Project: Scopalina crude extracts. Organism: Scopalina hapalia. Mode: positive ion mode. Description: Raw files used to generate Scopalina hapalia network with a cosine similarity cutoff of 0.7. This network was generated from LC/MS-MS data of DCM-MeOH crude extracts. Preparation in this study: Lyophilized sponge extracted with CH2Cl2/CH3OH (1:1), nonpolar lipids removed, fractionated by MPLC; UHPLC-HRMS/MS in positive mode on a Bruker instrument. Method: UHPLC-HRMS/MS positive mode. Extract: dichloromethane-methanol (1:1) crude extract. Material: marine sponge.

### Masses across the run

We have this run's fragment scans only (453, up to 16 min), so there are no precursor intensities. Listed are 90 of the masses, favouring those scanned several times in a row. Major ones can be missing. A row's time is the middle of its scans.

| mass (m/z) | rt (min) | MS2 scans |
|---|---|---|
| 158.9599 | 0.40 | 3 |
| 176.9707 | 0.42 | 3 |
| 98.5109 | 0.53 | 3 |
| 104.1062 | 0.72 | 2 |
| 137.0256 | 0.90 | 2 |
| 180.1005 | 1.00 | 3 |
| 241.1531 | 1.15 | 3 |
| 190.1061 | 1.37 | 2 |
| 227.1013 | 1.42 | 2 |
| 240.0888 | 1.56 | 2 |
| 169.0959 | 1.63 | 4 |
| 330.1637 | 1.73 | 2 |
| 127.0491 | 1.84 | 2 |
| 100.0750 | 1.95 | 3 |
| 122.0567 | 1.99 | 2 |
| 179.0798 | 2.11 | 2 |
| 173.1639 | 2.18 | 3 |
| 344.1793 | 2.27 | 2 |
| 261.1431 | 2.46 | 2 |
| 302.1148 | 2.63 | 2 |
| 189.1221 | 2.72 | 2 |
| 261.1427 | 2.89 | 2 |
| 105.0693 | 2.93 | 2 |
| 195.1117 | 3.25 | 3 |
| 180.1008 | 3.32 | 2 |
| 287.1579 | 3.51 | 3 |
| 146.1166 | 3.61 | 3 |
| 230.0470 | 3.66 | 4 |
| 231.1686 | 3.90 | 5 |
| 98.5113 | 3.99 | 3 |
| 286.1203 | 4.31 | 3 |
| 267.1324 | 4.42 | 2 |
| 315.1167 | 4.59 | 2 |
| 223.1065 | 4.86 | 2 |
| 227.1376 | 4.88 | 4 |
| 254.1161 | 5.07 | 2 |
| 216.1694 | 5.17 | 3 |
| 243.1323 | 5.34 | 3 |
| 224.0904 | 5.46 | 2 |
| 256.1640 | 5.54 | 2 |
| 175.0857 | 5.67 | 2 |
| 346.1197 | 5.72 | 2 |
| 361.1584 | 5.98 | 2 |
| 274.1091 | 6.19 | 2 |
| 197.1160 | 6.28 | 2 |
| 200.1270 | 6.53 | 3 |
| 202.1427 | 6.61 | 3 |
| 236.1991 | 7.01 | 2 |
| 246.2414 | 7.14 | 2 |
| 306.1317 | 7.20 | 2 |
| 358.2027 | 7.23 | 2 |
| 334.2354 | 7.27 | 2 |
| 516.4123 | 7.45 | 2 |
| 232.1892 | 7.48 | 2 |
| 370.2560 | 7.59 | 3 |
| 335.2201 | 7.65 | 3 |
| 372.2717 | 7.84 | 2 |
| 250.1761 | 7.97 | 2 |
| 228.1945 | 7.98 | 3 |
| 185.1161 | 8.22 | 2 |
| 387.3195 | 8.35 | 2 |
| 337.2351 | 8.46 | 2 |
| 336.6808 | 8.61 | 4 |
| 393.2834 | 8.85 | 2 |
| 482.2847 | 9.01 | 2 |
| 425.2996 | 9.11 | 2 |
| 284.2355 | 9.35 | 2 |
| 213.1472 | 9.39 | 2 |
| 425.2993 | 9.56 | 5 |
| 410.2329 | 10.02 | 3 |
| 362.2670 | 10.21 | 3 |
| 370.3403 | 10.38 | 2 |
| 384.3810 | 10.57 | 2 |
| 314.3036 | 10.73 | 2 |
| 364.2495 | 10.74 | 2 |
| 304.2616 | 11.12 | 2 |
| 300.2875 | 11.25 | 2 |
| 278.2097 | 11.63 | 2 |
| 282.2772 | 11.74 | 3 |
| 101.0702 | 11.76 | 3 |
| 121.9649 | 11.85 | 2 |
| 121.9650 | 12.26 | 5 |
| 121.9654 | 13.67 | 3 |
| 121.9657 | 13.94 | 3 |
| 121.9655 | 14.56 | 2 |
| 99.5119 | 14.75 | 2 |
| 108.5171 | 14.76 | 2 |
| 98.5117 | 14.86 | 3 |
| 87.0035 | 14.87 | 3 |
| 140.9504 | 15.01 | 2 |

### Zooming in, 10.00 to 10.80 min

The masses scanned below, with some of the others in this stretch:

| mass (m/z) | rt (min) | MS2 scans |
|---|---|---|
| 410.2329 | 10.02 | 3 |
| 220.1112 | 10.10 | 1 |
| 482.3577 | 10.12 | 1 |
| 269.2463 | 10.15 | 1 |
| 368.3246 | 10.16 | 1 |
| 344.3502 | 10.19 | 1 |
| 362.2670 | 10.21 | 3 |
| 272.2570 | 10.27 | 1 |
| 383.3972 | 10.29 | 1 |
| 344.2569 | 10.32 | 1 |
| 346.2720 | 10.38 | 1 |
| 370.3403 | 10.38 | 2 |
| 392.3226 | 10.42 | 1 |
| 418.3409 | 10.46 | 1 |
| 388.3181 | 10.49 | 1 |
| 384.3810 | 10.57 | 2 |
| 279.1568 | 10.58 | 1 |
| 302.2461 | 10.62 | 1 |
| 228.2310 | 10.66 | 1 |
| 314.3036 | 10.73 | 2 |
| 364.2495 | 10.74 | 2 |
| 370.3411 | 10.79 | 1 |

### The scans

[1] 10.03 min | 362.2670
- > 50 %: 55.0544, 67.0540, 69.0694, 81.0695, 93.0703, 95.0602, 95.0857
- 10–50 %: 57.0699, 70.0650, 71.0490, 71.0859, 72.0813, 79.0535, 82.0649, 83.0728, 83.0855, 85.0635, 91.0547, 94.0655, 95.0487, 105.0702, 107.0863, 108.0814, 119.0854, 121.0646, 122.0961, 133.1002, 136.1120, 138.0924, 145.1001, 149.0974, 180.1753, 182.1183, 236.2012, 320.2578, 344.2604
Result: Ion formula C22H36NO3+; adduct and structure open. (p = 0.99)

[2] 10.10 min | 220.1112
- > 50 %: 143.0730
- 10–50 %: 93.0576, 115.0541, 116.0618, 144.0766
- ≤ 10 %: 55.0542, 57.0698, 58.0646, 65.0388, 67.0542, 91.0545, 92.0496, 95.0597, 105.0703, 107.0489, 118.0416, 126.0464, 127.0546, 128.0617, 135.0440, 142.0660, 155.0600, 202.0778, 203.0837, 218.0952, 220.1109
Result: [M+H]+ of C16H13N; best candidate, uncertain: N-Phenyl-1-naphthylamine, c1ccc(Nc2cccc3ccccc23)cc1. (p = 0.56). Class: Naphthalenes.
Chance of each structure for C16H13N [M+H]+:
  N-Phenyl-1-naphthylamine, c1ccc(Nc2cccc3ccccc23)cc1 56%
  N-Phenyl-2-naphthylamine, c1ccc(Nc2ccc3ccccc3c2)cc1 28%
  C1=CC(=CNc2ccc3ccccc3c2)C=C1 4%
  not listed 12%

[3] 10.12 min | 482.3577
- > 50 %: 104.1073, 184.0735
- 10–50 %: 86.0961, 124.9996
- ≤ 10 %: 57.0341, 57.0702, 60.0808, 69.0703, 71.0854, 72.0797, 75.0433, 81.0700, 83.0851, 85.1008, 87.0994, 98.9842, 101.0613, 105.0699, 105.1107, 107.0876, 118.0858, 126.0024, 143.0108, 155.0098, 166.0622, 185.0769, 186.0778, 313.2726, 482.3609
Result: C24H52NO6P, seen as [M+H]+: LPC O-16:0. Compound class: ether lysophosphatidylcholine.

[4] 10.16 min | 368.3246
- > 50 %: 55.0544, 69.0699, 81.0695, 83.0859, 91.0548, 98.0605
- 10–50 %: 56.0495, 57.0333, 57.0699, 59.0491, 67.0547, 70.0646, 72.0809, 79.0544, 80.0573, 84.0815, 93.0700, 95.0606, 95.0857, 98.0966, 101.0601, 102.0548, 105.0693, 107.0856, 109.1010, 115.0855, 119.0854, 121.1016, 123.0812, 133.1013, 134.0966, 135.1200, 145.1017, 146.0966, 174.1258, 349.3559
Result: Small ions: 98.0605 C5H8NO+, 91.0548 C7H7+, 83.0859 C6H11+, 69.0699 C5H9+, 55.0544 C4H7+. Ranked ion formulas (unconfirmed): C21H42N3O2+ 0.36. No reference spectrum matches.

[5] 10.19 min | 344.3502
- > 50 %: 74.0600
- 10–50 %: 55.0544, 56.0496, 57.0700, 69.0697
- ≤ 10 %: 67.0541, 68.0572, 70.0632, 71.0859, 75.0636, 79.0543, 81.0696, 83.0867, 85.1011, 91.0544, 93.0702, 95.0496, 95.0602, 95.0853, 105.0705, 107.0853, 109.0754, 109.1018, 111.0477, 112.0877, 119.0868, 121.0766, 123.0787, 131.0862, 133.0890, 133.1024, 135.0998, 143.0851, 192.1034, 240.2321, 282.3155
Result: C21H46NO2+; most likely C21H45NO2 as [M+H]+. No structure assigned. (p = 0.86)

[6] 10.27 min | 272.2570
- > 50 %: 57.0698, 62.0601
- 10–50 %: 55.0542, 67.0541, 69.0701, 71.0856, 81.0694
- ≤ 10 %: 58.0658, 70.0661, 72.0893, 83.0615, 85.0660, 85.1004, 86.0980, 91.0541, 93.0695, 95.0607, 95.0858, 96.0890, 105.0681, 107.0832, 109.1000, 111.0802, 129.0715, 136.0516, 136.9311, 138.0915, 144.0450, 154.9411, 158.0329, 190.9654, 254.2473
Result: [M+H]+ of NAE 14:0, C16H33NO2 (rule-based lipid annotation).

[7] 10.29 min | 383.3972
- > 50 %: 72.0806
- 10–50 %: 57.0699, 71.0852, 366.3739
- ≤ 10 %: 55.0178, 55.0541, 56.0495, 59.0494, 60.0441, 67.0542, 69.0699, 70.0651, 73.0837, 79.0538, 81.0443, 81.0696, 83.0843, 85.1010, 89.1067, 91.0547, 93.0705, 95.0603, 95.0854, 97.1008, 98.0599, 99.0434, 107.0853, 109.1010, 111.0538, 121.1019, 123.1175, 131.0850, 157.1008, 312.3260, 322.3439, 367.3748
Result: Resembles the [M+H]+ spectrum of putrescine-C18:0 (CCCCCCCCCCCCCCCCCC(=O)NCCCCN, m/z 355.3683); the precursor differs by +C2H4. Likely C24H50N2O, observed as [M+H]+. Likely change: C2H4 more (chain two carbons longer, or two methyls). Treat the relationship as a lead only.

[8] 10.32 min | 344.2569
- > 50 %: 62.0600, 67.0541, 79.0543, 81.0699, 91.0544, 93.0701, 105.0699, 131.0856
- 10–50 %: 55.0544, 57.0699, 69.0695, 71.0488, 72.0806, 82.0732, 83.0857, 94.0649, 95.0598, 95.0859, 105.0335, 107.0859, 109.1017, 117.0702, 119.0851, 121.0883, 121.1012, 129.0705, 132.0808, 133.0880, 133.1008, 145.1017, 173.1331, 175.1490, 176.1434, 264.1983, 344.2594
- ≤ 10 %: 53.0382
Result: [M+H]+ of NAE 20:6, C22H33NO2 (rule-based lipid annotation).

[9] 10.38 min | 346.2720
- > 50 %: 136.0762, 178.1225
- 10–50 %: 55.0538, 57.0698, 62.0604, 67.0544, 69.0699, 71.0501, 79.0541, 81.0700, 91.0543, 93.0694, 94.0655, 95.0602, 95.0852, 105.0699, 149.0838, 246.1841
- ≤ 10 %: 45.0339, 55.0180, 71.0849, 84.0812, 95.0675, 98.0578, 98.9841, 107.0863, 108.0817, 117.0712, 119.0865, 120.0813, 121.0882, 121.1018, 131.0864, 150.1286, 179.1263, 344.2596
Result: Best ion formula, uncertain: C22H36NO2+. (p = 0.61)

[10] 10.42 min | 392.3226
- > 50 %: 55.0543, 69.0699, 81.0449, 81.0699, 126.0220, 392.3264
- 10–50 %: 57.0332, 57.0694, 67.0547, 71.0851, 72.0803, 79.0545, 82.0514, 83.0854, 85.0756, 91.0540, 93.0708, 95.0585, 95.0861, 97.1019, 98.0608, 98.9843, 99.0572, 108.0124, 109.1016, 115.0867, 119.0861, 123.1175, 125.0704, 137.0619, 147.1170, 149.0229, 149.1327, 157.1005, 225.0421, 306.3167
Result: Small ions: 81.0699 C6H9+, 81.0449 C4H5N2+, 69.0699 C5H9+, 57.0694 C4H9+, 55.0543 C4H7+. Formula: undetermined. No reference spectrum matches.

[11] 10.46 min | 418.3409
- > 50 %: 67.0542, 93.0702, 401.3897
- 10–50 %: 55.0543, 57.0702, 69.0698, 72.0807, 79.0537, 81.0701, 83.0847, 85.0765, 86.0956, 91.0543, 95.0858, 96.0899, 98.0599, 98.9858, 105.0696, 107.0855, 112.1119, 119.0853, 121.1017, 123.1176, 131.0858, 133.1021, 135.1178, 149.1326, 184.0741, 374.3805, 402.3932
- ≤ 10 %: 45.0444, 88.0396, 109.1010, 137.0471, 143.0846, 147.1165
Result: Small ions: 95.0858 C7H11+, 93.0702 C7H9+, 81.0701 C6H9+, 67.0542 C5H7+, 55.0543 C4H7+. Formula: undetermined. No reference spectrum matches.

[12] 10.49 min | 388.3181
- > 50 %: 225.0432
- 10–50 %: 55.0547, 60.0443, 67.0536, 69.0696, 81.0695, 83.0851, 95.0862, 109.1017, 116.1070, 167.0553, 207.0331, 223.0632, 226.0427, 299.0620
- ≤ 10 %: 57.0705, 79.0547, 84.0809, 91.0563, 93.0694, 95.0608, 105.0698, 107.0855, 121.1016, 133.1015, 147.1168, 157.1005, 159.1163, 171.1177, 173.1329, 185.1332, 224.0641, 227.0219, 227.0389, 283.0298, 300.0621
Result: Best ion formula, uncertain: C25H42NO2+. Much of the strong signal is not assigned to this ion.

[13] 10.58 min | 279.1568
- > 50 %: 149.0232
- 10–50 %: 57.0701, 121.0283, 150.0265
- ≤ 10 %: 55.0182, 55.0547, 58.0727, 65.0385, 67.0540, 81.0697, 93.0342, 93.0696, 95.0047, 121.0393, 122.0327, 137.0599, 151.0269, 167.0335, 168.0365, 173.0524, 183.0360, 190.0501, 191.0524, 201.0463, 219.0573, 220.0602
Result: [M+H]+ of C16H22O4; a weak lead is Dibutyl phthalate, CCCCOC(=O)c1ccccc1C(=O)OCCCC or something close to it. (p = 0.50) Class: Benzene and substituted derivatives.

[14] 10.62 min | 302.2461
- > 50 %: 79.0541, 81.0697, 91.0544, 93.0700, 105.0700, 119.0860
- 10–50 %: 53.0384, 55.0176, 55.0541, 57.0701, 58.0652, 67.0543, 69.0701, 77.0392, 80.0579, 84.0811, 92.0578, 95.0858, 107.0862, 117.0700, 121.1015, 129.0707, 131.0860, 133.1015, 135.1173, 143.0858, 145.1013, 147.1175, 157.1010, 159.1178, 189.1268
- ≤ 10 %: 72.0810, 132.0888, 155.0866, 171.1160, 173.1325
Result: Ion formula C20H32NO+; adduct and structure open. (p = 1.00)

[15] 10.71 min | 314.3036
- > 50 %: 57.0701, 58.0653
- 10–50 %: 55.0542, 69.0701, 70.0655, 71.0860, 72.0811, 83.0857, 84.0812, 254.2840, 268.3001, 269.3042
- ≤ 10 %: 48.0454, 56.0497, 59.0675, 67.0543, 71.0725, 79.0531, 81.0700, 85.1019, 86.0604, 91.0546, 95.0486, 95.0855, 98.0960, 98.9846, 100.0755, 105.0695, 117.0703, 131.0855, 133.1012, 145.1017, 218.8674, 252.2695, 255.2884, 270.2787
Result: C19H40NO2+; most likely C19H39NO2 as [M+H]+. No structure assigned. (p = 0.83)

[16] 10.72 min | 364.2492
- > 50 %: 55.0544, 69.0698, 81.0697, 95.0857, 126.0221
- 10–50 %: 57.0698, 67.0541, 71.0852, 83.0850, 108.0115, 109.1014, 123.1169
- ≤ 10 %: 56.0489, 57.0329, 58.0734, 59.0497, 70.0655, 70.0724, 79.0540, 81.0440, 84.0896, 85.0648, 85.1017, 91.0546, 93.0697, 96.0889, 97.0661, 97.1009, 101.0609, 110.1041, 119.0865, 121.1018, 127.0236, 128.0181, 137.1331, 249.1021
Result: C18H37NO4S, [M+H]+: Tau-C16:0 or an isomer (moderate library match). C(CC)CCCCCCCCCCCCC(=O)NCCS(=O)(=O)O Chain, branch and double-bond positions are not determined. Compound class: Lipids and lipid-like molecules / Fatty Acyls.

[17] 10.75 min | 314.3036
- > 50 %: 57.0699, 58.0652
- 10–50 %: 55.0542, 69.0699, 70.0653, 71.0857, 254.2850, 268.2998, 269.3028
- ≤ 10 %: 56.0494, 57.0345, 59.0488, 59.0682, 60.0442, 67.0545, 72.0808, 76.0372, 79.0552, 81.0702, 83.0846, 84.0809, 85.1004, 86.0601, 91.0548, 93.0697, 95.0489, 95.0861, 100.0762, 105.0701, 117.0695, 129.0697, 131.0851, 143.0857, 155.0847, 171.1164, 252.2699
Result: C19H40NO2+; most likely C19H39NO2 as [M+H]+. No structure assigned. (p = 0.83)

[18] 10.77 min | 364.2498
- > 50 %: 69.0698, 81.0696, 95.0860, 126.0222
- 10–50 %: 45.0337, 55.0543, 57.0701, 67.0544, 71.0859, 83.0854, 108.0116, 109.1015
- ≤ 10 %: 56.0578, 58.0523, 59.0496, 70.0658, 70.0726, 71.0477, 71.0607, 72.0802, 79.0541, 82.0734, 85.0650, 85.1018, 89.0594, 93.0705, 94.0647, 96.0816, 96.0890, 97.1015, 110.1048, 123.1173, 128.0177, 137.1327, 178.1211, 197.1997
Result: Level 3: C18H37NO4S | [M+H]+ | Tau-C16:0 or isomer | CCCCCCCCCCCCCCCC(=O)NCCS(=O)(=O)O Chain, branch and double-bond positions are not determined. Compound class: Lipids and lipid-like molecules / Fatty Acyls.

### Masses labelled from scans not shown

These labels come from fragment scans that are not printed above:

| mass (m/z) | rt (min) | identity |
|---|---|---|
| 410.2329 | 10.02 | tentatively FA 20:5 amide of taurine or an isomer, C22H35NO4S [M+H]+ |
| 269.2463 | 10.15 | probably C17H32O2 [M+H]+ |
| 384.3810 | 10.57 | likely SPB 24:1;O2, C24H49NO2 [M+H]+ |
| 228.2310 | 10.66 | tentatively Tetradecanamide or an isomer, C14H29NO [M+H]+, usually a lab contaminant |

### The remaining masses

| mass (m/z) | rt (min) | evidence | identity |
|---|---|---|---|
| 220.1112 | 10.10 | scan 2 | tentatively N-Phenyl-1-naphthylamine, C16H13N [M+H]+, usually a lab contaminant |
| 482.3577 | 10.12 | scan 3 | putatively LPC O-16:0, C24H52NO6P [M+H]+ |
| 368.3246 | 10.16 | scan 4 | unknown |
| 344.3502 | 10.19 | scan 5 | probably C21H45NO2 [M+H]+ |
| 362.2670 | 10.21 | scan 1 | C22H36NO3+ |
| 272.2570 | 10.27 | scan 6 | NAE 14:0, C16H33NO2 [M+H]+ |
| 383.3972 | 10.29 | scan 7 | probably C24H50N2O [M+H]+ |
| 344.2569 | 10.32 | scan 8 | NAE 20:6, C22H33NO2 [M+H]+ |
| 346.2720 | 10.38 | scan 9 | tentatively C22H36NO2+ |
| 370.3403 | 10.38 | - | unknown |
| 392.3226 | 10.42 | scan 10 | unknown |
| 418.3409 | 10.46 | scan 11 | unknown |
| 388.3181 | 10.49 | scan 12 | tentatively C25H42NO2+ (the spectrum may be mixed) |
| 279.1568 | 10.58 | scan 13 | tentatively Dibutyl phthalate or an isomer, C16H22O4 [M+H]+, usually a lab contaminant |
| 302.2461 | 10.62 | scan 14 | C20H32NO+ |
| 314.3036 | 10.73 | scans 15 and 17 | probably C19H39NO2 [M+H]+ |
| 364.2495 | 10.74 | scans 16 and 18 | tentatively Tau-C16:0 or an isomer, C18H37NO4S [M+H]+ |
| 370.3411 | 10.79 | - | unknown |